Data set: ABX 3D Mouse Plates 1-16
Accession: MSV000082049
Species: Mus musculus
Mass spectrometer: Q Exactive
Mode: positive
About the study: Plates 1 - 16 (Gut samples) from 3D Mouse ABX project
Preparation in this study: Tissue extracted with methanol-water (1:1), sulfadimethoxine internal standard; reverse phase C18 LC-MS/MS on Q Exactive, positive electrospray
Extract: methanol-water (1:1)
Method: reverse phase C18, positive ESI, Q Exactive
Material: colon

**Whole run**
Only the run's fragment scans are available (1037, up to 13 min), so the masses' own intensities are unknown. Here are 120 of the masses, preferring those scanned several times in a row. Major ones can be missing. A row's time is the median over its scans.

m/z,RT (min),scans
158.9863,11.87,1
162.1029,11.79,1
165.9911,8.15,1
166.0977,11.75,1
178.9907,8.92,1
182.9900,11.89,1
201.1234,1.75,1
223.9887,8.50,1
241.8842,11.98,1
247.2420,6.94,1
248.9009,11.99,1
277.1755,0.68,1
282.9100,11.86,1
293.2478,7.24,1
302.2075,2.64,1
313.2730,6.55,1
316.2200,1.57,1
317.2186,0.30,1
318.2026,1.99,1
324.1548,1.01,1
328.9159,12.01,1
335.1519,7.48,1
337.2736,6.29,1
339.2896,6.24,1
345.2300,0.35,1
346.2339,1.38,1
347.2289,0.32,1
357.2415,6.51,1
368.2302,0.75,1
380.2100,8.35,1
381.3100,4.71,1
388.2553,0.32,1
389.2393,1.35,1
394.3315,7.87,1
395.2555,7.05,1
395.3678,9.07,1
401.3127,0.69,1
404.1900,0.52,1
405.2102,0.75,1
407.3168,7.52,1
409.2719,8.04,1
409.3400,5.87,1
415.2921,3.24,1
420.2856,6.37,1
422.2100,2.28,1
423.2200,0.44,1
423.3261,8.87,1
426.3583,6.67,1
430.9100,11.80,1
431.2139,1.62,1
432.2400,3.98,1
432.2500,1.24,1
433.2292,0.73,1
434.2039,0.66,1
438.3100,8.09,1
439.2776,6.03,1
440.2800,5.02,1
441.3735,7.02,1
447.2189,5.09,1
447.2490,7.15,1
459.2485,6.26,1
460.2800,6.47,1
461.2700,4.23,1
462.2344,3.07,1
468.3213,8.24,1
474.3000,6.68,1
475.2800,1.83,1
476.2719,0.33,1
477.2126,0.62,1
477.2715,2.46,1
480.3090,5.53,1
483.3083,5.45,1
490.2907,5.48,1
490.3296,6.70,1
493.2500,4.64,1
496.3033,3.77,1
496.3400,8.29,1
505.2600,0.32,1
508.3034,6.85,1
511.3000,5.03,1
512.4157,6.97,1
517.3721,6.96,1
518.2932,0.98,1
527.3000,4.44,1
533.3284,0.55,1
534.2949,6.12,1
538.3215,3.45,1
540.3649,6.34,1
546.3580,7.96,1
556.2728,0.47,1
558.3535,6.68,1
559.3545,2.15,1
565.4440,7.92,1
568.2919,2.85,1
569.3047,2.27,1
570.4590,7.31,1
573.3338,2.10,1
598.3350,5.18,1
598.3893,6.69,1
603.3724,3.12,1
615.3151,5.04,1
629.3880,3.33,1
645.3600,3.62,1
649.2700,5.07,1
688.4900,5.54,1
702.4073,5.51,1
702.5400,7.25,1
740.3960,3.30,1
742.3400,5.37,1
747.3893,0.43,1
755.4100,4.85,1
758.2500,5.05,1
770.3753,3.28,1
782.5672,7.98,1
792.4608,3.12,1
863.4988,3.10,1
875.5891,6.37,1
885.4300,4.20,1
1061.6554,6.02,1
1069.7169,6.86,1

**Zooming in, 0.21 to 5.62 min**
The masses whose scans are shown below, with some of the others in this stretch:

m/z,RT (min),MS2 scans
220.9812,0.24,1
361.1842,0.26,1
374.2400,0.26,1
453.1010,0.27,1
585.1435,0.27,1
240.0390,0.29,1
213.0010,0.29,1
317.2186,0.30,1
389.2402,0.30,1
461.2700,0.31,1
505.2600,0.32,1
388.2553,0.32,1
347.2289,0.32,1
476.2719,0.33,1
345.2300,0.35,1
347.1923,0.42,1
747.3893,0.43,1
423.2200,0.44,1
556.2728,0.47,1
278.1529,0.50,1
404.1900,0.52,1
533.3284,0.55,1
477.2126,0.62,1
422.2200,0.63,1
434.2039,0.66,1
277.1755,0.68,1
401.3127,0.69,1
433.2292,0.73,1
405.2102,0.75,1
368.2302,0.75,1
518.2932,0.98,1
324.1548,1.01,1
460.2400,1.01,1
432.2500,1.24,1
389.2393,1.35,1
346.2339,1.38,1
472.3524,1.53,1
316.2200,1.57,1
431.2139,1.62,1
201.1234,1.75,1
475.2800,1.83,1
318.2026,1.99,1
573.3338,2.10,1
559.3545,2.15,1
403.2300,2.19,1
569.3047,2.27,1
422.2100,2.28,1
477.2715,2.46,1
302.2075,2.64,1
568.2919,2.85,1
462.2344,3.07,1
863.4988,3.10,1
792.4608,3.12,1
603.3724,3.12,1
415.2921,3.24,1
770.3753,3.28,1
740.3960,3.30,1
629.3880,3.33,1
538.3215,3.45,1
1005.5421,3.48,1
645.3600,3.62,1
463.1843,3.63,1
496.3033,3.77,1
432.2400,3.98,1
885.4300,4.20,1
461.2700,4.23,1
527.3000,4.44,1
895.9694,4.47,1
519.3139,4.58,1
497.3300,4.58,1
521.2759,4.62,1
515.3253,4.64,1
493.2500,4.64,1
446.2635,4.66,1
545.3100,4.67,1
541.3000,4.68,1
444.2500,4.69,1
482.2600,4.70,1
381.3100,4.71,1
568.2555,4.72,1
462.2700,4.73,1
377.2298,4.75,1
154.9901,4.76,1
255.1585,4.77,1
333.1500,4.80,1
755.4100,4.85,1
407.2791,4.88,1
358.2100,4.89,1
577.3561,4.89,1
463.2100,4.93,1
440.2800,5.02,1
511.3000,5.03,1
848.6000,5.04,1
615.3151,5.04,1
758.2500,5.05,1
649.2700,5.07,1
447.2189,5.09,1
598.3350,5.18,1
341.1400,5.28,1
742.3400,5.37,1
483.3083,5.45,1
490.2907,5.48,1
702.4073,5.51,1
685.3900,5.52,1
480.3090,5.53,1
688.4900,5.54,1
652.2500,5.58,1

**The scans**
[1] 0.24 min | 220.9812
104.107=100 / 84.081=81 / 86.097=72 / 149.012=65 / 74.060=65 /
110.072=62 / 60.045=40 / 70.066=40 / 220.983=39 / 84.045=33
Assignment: Formula: undetermined. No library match.

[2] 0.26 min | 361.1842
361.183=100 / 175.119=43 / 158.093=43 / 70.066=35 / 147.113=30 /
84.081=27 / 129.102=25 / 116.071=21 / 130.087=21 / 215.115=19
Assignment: Ion C13H25N6O6+, likely [M+H]+ of C13H24N6O6; structure open. This scan alone may not settle the call.
Fragment ions:
  361.183 C13H25N6O6+ precursor
  215.115 C8H15N4O3+
  175.119 C6H15N4O2+
  158.093 C6H12N3O2+
  147.113 C6H15N2O2+
  130.087 C6H12NO2+
  129.102 C6H13N2O+
  116.071 C5H10NO2+
  84.081 C5H10N+
  70.066 C4H8N+

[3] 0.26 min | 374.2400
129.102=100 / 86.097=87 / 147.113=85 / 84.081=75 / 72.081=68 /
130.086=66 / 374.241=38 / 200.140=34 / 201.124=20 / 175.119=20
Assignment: Tentatively asparagylleucyllysine, CC(C)CC(NC(=O)C(N)CC(N)=O)C(=O)NC(CCCCN)C(=O)O or a related isomer (C16H31N5O5, [M+H]+). Class: Polypeptides.
Candidates for C16H31N5O5 [M+H]+, with the chance of each:
  asparagylleucyllysine, CC(C)CC(NC(=O)C(N)CC(N)=O)C(=O)NC(CCCCN)C(=O)O 21%
  asparagylisoleucyllysine, CCC(C)C(NC(=O)C(N)CC(N)=O)C(=O)NC(CCCCN)C(=O)O 7%
  not listed 72%
Fragment ions:
  374.241 C16H32N5O5+ precursor
  201.124 C9H17N2O3+
  200.140 C9H18N3O2+
  175.119 C6H15N4O2+
  147.113 C6H15N2O2+
  130.086 C6H12NO2+
  129.102 C6H13N2O+
  86.097 C5H12N+
  84.081 C5H10N+
  72.081 C4H10N+

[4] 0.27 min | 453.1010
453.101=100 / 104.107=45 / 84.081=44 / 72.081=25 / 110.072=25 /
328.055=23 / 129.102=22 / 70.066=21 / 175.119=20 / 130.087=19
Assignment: [2M+Na]+ of C5H14NO6P, probably glycerol-3-phosphoethanolamine, NCCOP(=O)(O)OCC(O)CO. This ion alone may not settle the call.
Fragment ions:
  453.101 C10H28N2NaO12P2+ precursor
  328.055 C6H20NO10P2+
  130.087 C6H12NO2+
  129.102 C6H13N2O+
  104.107 C5H14NO+
  84.081 C5H10N+
  72.081 C4H10N+
  70.066 C4H8N+

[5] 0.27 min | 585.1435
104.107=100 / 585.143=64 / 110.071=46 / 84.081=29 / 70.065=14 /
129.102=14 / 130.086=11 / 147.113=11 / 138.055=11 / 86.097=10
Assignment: Small ions: 147.113 C6H15N2O2+, 138.055 C7H8NO2+, 130.086 C6H12NO2+, 129.102 C6H13N2O+, 110.071 C5H8N3+, 104.107 C5H14NO+, 86.097 C5H12N+, 84.081 C5H10N+, 70.065 C4H8N+. Formula: undetermined. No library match.

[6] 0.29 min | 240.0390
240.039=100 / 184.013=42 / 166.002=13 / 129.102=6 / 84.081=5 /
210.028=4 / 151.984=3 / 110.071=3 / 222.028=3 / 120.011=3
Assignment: Ion formula probably C5H16KNO5P+. This ion alone may not settle the call.

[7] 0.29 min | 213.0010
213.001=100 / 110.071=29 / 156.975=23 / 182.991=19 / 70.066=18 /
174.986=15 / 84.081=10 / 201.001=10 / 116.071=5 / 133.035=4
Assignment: Losses from the precursor: CH2O to 182.991, HPO3 to 133.035. Formula: undetermined. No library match.

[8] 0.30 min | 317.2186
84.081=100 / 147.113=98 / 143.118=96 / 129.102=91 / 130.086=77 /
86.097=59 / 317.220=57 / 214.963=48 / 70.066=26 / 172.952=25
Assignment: Ion C14H29N4O4+, likely [M+H]+ of C14H28N4O4; structure open. Class: Polypeptides.
Candidates for C14H28N4O4 [M+H]+, with the chance of each:
  leucylglycyllysine, CC(C)CC(N)C(=O)NCC(=O)NC(CCCCN)C(=O)O 9%
  isoleucylglycyllysine, CCC(C)C(N)C(=O)NCC(=O)NC(CCCCN)C(=O)O 7%
  glycylisoleucyllysine, CCC(C)C(NC(=O)CN)C(=O)NC(CCCCN)C(=O)O 4%
  not listed 80%
Fragment ions:
  317.220 C14H29N4O4+ precursor
  147.113 C6H15N2O2+
  143.118 C7H15N2O+
  130.086 C6H12NO2+
  129.102 C6H13N2O+
  86.097 C5H12N+
  84.081 C5H10N+
  70.066 C4H8N+

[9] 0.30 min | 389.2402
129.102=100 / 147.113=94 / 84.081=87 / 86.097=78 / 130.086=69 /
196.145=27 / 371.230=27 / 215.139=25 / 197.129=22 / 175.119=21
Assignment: Tentatively glutamylleucyllysine, CC(C)CC(NC(=O)C(N)CCC(=O)O)C(=O)NC(CCCCN)C(=O)O or a related isomer (C17H32N4O6, [M+H]+). Class: Polypeptides.
Candidates for C17H32N4O6 [M+H]+, with the chance of each:
  glutamylleucyllysine, CC(C)CC(NC(=O)C(N)CCC(=O)O)C(=O)NC(CCCCN)C(=O)O 21%
  leucylglutamyllysine, CC(C)CC(N)C(=O)NC(CCC(=O)O)C(=O)NC(CCCCN)C(=O)O 9%
  glutamylisoleucyllysine, CCC(C)C(NC(=O)C(N)CCC(=O)O)C(=O)NC(CCCCN)C(=O)O 6%
  IEK, CCC(C)C(N)C(=O)NC(CCC(=O)O)C(=O)NC(CCCCN)C(=O)O 4%
  not listed 60%
Fragment ions:
  371.230 C17H31N4O5+ loss of H2O
  215.139 C10H19N2O3+
  197.129 C10H17N2O2+
  196.145 C10H18N3O+
  175.119 C6H15N4O2+
  147.113 C6H15N2O2+
  130.086 C6H12NO2+
  129.102 C6H13N2O+
  86.097 C5H12N+
  84.081 C5H10N+

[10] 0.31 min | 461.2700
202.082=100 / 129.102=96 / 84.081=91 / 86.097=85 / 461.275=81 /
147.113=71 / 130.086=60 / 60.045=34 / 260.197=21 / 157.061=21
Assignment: Small ions: 157.061 C6H9N2O3+, 147.113 C6H15N2O2+, 130.086 C6H12NO2+, 129.102 C6H13N2O+, 86.097 C5H12N+, 84.081 C5H10N+, 60.045 C2H6NO+. Formula: undetermined. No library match.

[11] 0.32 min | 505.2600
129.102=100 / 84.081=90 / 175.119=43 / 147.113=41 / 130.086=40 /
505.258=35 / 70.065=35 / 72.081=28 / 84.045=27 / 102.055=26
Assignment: Small ions: 147.113 C6H15N2O2+, 130.086 C6H12NO2+, 129.102 C6H13N2O+, 102.055 C4H8NO2+, 84.081 C5H10N+, 84.045 C4H6NO+, 72.081 C4H10N+, 70.065 C4H8N+. Formula: undetermined. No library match.

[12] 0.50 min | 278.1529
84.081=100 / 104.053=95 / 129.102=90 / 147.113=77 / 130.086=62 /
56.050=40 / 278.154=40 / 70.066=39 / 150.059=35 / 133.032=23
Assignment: Tentatively methionyllysine, CSCCC(N)C(=O)NC(CCCCN)C(=O)O or a related isomer (C11H23N3O3S, [M+H]+). Class: Carboxylic acids and derivatives.
Fragment ions:
  278.154 C11H24N3O3S+ precursor
  150.059 C5H12NO2S+
  147.113 C6H15N2O2+
  133.032 C5H9O2S+
  130.086 C6H12NO2+
  129.102 C6H13N2O+
  104.053 C4H10NS+
  84.081 C5H10N+
  70.066 C4H8N+
  56.050 C3H6N+

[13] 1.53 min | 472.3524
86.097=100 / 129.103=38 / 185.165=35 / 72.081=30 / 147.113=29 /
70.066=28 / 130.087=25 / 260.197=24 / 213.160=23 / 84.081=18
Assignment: Small ions: 147.113 C6H15N2O2+, 130.087 C6H12NO2+, 129.103 C6H13N2O+, 86.097 C5H12N+, 84.081 C5H10N+, 72.081 C4H10N+, 70.066 C4H8N+. Formula candidates: C28H46N3O3+ 0.11. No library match.

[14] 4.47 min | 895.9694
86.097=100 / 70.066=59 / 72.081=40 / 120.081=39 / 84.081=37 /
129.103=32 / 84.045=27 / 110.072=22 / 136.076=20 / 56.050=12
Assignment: Small ions: 136.076 C8H10NO+, 129.103 C6H13N2O+, 120.081 C8H10N+, 110.072 C5H8N3+, 86.097 C5H12N+, 84.081 C5H10N+, 84.045 C4H6NO+, 72.081 C4H10N+, 70.066 C4H8N+, 56.050 C3H6N+. Formula: undetermined. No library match.

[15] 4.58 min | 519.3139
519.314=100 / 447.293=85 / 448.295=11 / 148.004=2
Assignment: [M+Na]+ of C24H48O10; best candidate, uncertain: CCCCCCCOCCOCCOCCOCCOCCOCCOCCOCCC(=O)O.
Candidates for C24H48O10 [M+Na]+, with the chance of each:
  CCCCCCCOCCOCCOCCOCCOCCOCCOCCOCCC(=O)O 63%
  not listed 37%
Fragment ions:
  519.314 C24H48NaO10+ precursor
  447.293 C21H44NaO8+ loss of C3H4O2

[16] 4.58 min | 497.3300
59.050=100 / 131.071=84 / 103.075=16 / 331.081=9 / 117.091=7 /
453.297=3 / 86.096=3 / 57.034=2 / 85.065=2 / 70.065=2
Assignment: Elutes with scan 15, and the two masses fit one molecule, C24H48O10, as [M+Na]+ there and [M+H]+ here. The ion is then C24H49O10+.
Candidates for C24H48O10 [M+H]+, with the chance of each:
  CC(O)COC(C)COC(C)COC(C)COC(C)COC(C)COC(C)COC(C)C(=O)O (in silico) 18%
  CC(O)COC(C)COC(C)COC(C)C(=O)OC(C)COC(C)COC(C)COC(C)CO 5%
  CC(O)COC(C)COC(C)COC(C)COC(C)COC(C)COC(C)COCCC(=O)O 4%
  not listed 73%
Fragment ions:
  131.071 C6H11O3+
  117.091 C6H13O2+
  103.075 C5H11O2+
  59.050 C3H7O+

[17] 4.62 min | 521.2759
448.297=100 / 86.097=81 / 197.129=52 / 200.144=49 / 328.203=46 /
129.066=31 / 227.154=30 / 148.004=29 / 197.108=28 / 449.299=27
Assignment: Small ions: 129.066 C5H9N2O2+, 86.097 C5H12N+. Formula: undetermined. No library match.

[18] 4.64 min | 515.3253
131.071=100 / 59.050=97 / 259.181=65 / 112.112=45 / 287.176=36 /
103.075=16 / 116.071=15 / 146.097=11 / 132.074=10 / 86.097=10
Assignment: Small ions: 146.097 C10H12N+, 131.071 C6H11O3+, 116.071 C5H10NO2+, 112.112 C7H14N+, 103.075 C5H11O2+, 86.097 C5H12N+, 59.050 C3H7O+. Formula: undetermined. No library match.

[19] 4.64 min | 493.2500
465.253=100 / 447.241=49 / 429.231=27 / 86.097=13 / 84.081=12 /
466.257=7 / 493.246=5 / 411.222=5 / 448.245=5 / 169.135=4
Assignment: Small ions: 86.097 C5H12N+, 84.081 C5H10N+. Formula: undetermined. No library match.

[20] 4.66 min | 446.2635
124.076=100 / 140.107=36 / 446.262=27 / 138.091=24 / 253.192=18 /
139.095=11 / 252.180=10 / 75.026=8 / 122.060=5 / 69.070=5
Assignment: Small ions: 140.107 C8H14NO+, 138.091 C8H12NO+, 124.076 C7H10NO+. Formula: undetermined. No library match.

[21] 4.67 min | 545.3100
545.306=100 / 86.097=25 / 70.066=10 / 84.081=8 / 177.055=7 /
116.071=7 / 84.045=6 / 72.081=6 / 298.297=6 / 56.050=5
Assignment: Small ions: 116.071 C5H10NO2+, 86.097 C5H12N+, 84.081 C5H10N+, 84.045 C4H6NO+, 72.081 C4H10N+, 70.066 C4H8N+, 56.050 C3H6N+. Formula: undetermined. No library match.

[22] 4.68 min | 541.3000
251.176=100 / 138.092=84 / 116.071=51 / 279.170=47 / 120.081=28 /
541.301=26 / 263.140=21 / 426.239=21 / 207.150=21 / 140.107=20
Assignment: Ion C29H41N4O6+, likely [M+H]+ of C29H40N4O6; structure open.
Fragment ions:
  541.301 C29H41N4O6+ precursor
  426.239 C24H32N3O4+
  279.170 C15H23N2O3+
  263.140 C14H19N2O3+
  251.176 C14H23N2O2+
  207.150 C12H19N2O+
  140.107 C8H14NO+
  138.092 C8H12NO+
  120.081 C8H10N+
  116.071 C5H10NO2+

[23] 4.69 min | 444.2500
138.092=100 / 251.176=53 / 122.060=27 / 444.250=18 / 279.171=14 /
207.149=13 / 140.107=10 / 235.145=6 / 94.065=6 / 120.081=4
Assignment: Formula candidates: C24H34N3O5+ 0.62. The first would be C24H33N3O5 as [M+H]+. Under C24H34N3O5+: fragments: 279.171 C15H23N2O3+, 251.176 C14H23N2O2+, 235.145 C13H19N2O2+, 207.149 C12H19N2O+, 140.107 C8H14NO+, 138.092 C8H12NO+, 122.060 C7H8NO+, 120.081 C8H10N+, 94.065 C6H8N+. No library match.

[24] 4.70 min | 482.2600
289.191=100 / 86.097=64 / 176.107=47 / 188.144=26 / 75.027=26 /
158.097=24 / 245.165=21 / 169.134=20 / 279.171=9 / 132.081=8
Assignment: Ion formula probably C21H40NO11+. The call may need more than this one scan.

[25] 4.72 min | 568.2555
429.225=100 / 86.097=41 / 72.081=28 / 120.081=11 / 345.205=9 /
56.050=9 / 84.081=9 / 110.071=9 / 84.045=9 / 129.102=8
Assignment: Small ions: 129.102 C6H13N2O+, 120.081 C8H10N+, 110.071 C5H8N3+, 86.097 C5H12N+, 84.081 C5H10N+, 84.045 C4H6NO+, 72.081 C4H10N+, 56.050 C3H6N+. Formula: undetermined. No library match.

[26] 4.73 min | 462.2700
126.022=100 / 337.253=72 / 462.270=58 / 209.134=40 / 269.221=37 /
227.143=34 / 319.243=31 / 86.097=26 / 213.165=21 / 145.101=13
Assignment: Ion formula probably C26H40NO4S+.
Fragment ions:
  462.270 C26H40NO4S+ precursor
  337.253 C24H33O+
  319.243 C24H31+
  227.143 C16H19O+
  213.165 C16H21+
  209.134 C16H17+
  145.101 C11H13+
  126.022 C2H8NO3S+
  86.097 C5H12N+

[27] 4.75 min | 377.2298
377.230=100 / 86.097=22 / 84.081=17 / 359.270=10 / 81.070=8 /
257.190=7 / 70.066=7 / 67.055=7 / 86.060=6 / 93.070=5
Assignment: Small ions: 93.070 C7H9+, 86.097 C5H12N+, 86.060 C4H8NO+, 84.081 C5H10N+, 81.070 C6H9+, 70.066 C4H8N+, 67.055 C5H7+. Formula: undetermined. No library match.

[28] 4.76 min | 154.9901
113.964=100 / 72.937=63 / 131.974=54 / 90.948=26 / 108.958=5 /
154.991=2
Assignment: Reads as inorganic or metal-containing ion.

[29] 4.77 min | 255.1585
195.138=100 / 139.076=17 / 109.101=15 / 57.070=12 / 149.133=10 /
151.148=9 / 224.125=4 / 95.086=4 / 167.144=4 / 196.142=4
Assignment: Ion C14H23O4+, likely [M+H]+ of C14H22O4; structure open.
Fragment ions:
  195.138 C12H19O2+ loss of C2H4O2
  167.144 C11H19O+ loss of C3H4O3
  151.148 C11H19+
  149.133 C11H17+
  139.076 C8H11O2+
  109.101 C8H13+
  95.086 C7H11+
  57.070 C4H9+

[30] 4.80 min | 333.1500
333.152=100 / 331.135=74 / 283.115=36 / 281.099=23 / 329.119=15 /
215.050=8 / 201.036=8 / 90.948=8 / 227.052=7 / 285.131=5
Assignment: Formula: undetermined. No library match.

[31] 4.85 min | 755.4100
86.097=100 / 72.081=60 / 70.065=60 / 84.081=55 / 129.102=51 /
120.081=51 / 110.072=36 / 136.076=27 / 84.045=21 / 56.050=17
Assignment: Small ions: 136.076 C8H10NO+, 129.102 C6H13N2O+, 120.081 C8H10N+, 110.072 C5H8N3+, 86.097 C5H12N+, 84.081 C5H10N+, 84.045 C4H6NO+, 72.081 C4H10N+, 70.065 C4H8N+, 56.050 C3H6N+. Formula: undetermined. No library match.

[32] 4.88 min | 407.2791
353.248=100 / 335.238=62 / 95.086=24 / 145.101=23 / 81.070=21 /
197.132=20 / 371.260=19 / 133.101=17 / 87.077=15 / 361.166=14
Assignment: [M+H]+ of C24H38O5; best candidate, uncertain: 7-Ketodeoxycholic acid, CC(CCC(=O)O)C1CCC2C3C(=O)CC4CC(O)CCC4(C)C3CC(O)C12C. Class: Steroids and steroid derivatives.
Candidates for C24H38O5 [M+H]+, with the chance of each:
  7-Ketodeoxycholic acid, CC(CCC(=O)O)C1CCC2C3C(=O)CC4CC(O)CCC4(C)C3CC(O)C12C 58%
  6beta,12alpha-Dihydroxy-3-oxo-5beta-cholan-24-oic Acid, CC(CCC(=O)O)C1CCC2C3CC(O)C4CC(=O)CCC4(C)C3CC(O)C12C 10%
  CC(CCC(=O)O)C1CCC2C3C(O)CC4CC(O)CCC4(C)C3C(=O)CC12C 7%
  CC(CCC(=O)O)C1CCC2C3C(O)C(=O)C4CC(O)CCC4(C)C3CCC12C 5%
  not listed 20%
Fragment ions:
  371.260 C24H35O3+ loss of 2 H2O
  353.248 C24H33O2+ loss of 3 H2O
  335.238 C24H31O+
  145.101 C11H13+
  133.101 C10H13+
  95.086 C7H11+
  81.070 C6H9+

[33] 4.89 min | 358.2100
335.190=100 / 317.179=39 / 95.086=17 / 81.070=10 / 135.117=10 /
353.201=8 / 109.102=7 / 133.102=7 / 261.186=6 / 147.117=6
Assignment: Small ions: 147.117 C11H15+, 135.117 C10H15+, 109.102 C8H13+, 95.086 C7H11+, 81.070 C6H9+. Formula: undetermined. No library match.

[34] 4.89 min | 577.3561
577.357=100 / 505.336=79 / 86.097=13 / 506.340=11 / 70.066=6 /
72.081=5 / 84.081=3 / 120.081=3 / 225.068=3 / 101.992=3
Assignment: Small ions: 86.097 C5H12N+, 72.081 C4H10N+, 70.066 C4H8N+. Formula: undetermined. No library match.

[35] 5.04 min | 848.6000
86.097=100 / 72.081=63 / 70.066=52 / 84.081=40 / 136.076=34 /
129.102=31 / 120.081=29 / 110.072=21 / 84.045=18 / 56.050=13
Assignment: Small ions: 136.076 C8H10NO+, 129.102 C6H13N2O+, 120.081 C8H10N+, 110.072 C5H8N3+, 86.097 C5H12N+, 84.081 C5H10N+, 84.045 C4H6NO+, 72.081 C4H10N+, 70.066 C4H8N+, 56.050 C3H6N+. Formula: undetermined. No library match.

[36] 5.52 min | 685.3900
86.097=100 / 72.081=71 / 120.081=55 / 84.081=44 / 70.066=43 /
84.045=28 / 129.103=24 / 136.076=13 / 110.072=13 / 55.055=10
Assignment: Small ions: 136.076 C8H10NO+, 129.103 C6H13N2O+, 120.081 C8H10N+, 110.072 C5H8N3+, 86.097 C5H12N+, 84.081 C5H10N+, 84.045 C4H6NO+, 72.081 C4H10N+, 70.066 C4H8N+, 55.055 C4H7+. Formula: undetermined. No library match.

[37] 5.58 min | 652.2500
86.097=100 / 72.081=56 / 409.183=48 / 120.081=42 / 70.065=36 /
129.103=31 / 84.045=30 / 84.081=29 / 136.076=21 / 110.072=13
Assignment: Small ions: 136.076 C8H10NO+, 129.103 C6H13N2O+, 120.081 C8H10N+, 86.097 C5H12N+, 84.081 C5H10N+, 84.045 C4H6NO+, 72.081 C4H10N+, 70.065 C4H8N+. Formula candidates: C33H38N3O11+ 0.11. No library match.

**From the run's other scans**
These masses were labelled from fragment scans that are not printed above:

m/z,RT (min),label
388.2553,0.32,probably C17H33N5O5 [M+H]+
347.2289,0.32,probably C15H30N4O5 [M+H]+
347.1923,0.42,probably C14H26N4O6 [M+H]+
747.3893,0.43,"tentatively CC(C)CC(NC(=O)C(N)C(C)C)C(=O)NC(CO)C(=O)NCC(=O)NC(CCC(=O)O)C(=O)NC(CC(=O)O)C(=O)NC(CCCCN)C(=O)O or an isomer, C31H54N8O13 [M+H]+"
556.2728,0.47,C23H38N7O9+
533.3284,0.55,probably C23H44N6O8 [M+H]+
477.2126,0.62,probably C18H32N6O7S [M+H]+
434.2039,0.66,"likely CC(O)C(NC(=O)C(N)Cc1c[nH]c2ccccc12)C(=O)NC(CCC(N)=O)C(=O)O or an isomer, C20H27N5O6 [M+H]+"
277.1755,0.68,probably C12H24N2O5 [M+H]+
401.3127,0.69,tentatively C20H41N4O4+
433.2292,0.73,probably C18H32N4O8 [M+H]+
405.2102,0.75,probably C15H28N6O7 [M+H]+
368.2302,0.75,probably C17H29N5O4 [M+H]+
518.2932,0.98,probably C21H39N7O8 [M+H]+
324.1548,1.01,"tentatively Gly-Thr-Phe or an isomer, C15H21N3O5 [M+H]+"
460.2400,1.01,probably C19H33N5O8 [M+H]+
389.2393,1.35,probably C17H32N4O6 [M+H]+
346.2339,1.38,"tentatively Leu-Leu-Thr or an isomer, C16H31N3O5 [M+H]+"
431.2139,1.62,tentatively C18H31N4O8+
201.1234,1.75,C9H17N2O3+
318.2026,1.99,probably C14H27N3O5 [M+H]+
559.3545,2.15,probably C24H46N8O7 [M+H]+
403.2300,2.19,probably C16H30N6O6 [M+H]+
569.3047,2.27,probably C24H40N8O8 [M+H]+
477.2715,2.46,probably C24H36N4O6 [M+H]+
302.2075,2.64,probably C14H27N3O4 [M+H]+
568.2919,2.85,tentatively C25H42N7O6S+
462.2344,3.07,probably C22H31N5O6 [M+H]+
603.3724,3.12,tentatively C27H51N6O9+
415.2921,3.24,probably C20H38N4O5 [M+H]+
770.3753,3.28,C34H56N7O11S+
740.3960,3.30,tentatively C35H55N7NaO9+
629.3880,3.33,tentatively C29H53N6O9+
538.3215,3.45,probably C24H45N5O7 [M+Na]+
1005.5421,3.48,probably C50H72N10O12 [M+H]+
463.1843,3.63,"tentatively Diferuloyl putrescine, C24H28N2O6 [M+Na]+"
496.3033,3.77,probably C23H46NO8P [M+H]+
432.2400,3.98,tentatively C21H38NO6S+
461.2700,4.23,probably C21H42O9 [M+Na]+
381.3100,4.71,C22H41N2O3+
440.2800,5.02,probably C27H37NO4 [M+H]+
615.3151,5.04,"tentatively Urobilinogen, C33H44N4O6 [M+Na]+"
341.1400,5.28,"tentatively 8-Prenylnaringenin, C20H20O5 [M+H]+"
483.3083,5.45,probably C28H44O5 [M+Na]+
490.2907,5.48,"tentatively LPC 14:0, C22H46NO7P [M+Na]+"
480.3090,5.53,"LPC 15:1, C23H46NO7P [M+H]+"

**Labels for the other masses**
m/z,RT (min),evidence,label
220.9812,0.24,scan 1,unassigned
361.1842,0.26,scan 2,probably C13H24N6O6 [M+H]+
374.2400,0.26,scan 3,"tentatively asparagylleucyllysine or an isomer, C16H31N5O5 [M+H]+"
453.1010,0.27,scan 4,"likely glycerol-3-phosphoethanolamine, C5H14NO6P [2M+Na]+"
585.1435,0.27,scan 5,unassigned
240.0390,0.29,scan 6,tentatively C5H16KNO5P+
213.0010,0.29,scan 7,unassigned
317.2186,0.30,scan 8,probably C14H28N4O4 [M+H]+
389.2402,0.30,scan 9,"tentatively glutamylleucyllysine or an isomer, C17H32N4O6 [M+H]+"
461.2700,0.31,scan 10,unassigned
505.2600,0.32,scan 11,unassigned
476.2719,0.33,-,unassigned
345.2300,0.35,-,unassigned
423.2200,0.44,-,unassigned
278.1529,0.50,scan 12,"tentatively methionyllysine or an isomer, C11H23N3O3S [M+H]+"
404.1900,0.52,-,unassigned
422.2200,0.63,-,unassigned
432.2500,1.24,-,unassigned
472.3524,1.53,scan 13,unassigned
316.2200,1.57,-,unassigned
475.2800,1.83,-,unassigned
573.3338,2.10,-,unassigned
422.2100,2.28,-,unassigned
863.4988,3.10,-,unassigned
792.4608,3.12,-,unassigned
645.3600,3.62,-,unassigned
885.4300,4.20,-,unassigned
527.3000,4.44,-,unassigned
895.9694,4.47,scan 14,unassigned
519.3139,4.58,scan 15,"tentatively CCCCCCCOCCOCCOCCOCCOCCOCCOCCOCCC(=O)O, C24H48O10 [M+Na]+, usually a lab contaminant"
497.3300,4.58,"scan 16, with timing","probably [M+H]+ of the molecule that gives 519.3139 (tentatively CCCCCCCOCCOCCOCCOCCOCCOCCOCCOCCC(=O)O), usually a lab contaminant"
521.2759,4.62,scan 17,unassigned
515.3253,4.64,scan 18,unassigned
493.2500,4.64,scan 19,unassigned
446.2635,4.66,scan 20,unassigned
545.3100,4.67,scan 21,unassigned
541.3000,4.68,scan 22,probably C29H40N4O6 [M+H]+
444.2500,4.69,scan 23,unassigned
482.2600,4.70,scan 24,tentatively C21H40NO11+
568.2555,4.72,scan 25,unassigned
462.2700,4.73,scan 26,tentatively C26H40NO4S+
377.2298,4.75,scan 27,unassigned
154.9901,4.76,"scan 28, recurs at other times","probably an inorganic or metal-containing ion (perhaps background, or a peak's tail)"
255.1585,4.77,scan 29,probably C14H22O4 [M+H]+
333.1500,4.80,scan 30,unassigned
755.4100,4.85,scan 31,unassigned
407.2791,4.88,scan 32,"tentatively 7-Ketodeoxycholic acid, C24H38O5 [M+H]+"
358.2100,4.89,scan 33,unassigned
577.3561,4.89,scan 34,unassigned
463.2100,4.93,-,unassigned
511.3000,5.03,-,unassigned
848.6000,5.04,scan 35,unassigned
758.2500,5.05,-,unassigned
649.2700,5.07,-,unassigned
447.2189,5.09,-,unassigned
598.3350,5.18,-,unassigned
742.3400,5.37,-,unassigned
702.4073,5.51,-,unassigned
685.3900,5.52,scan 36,unassigned
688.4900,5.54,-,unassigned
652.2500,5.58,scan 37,unassigned

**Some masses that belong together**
- At 4.58 min, 2 masses probably come from one molecule, tentatively CCCCCCCOCCOCCOCCOCCOCCOCCOCCOCCC(=O)O (C24H48O10), usually a lab contaminant: 519.3139 [M+Na]+ and 497.3300 [M+H]+.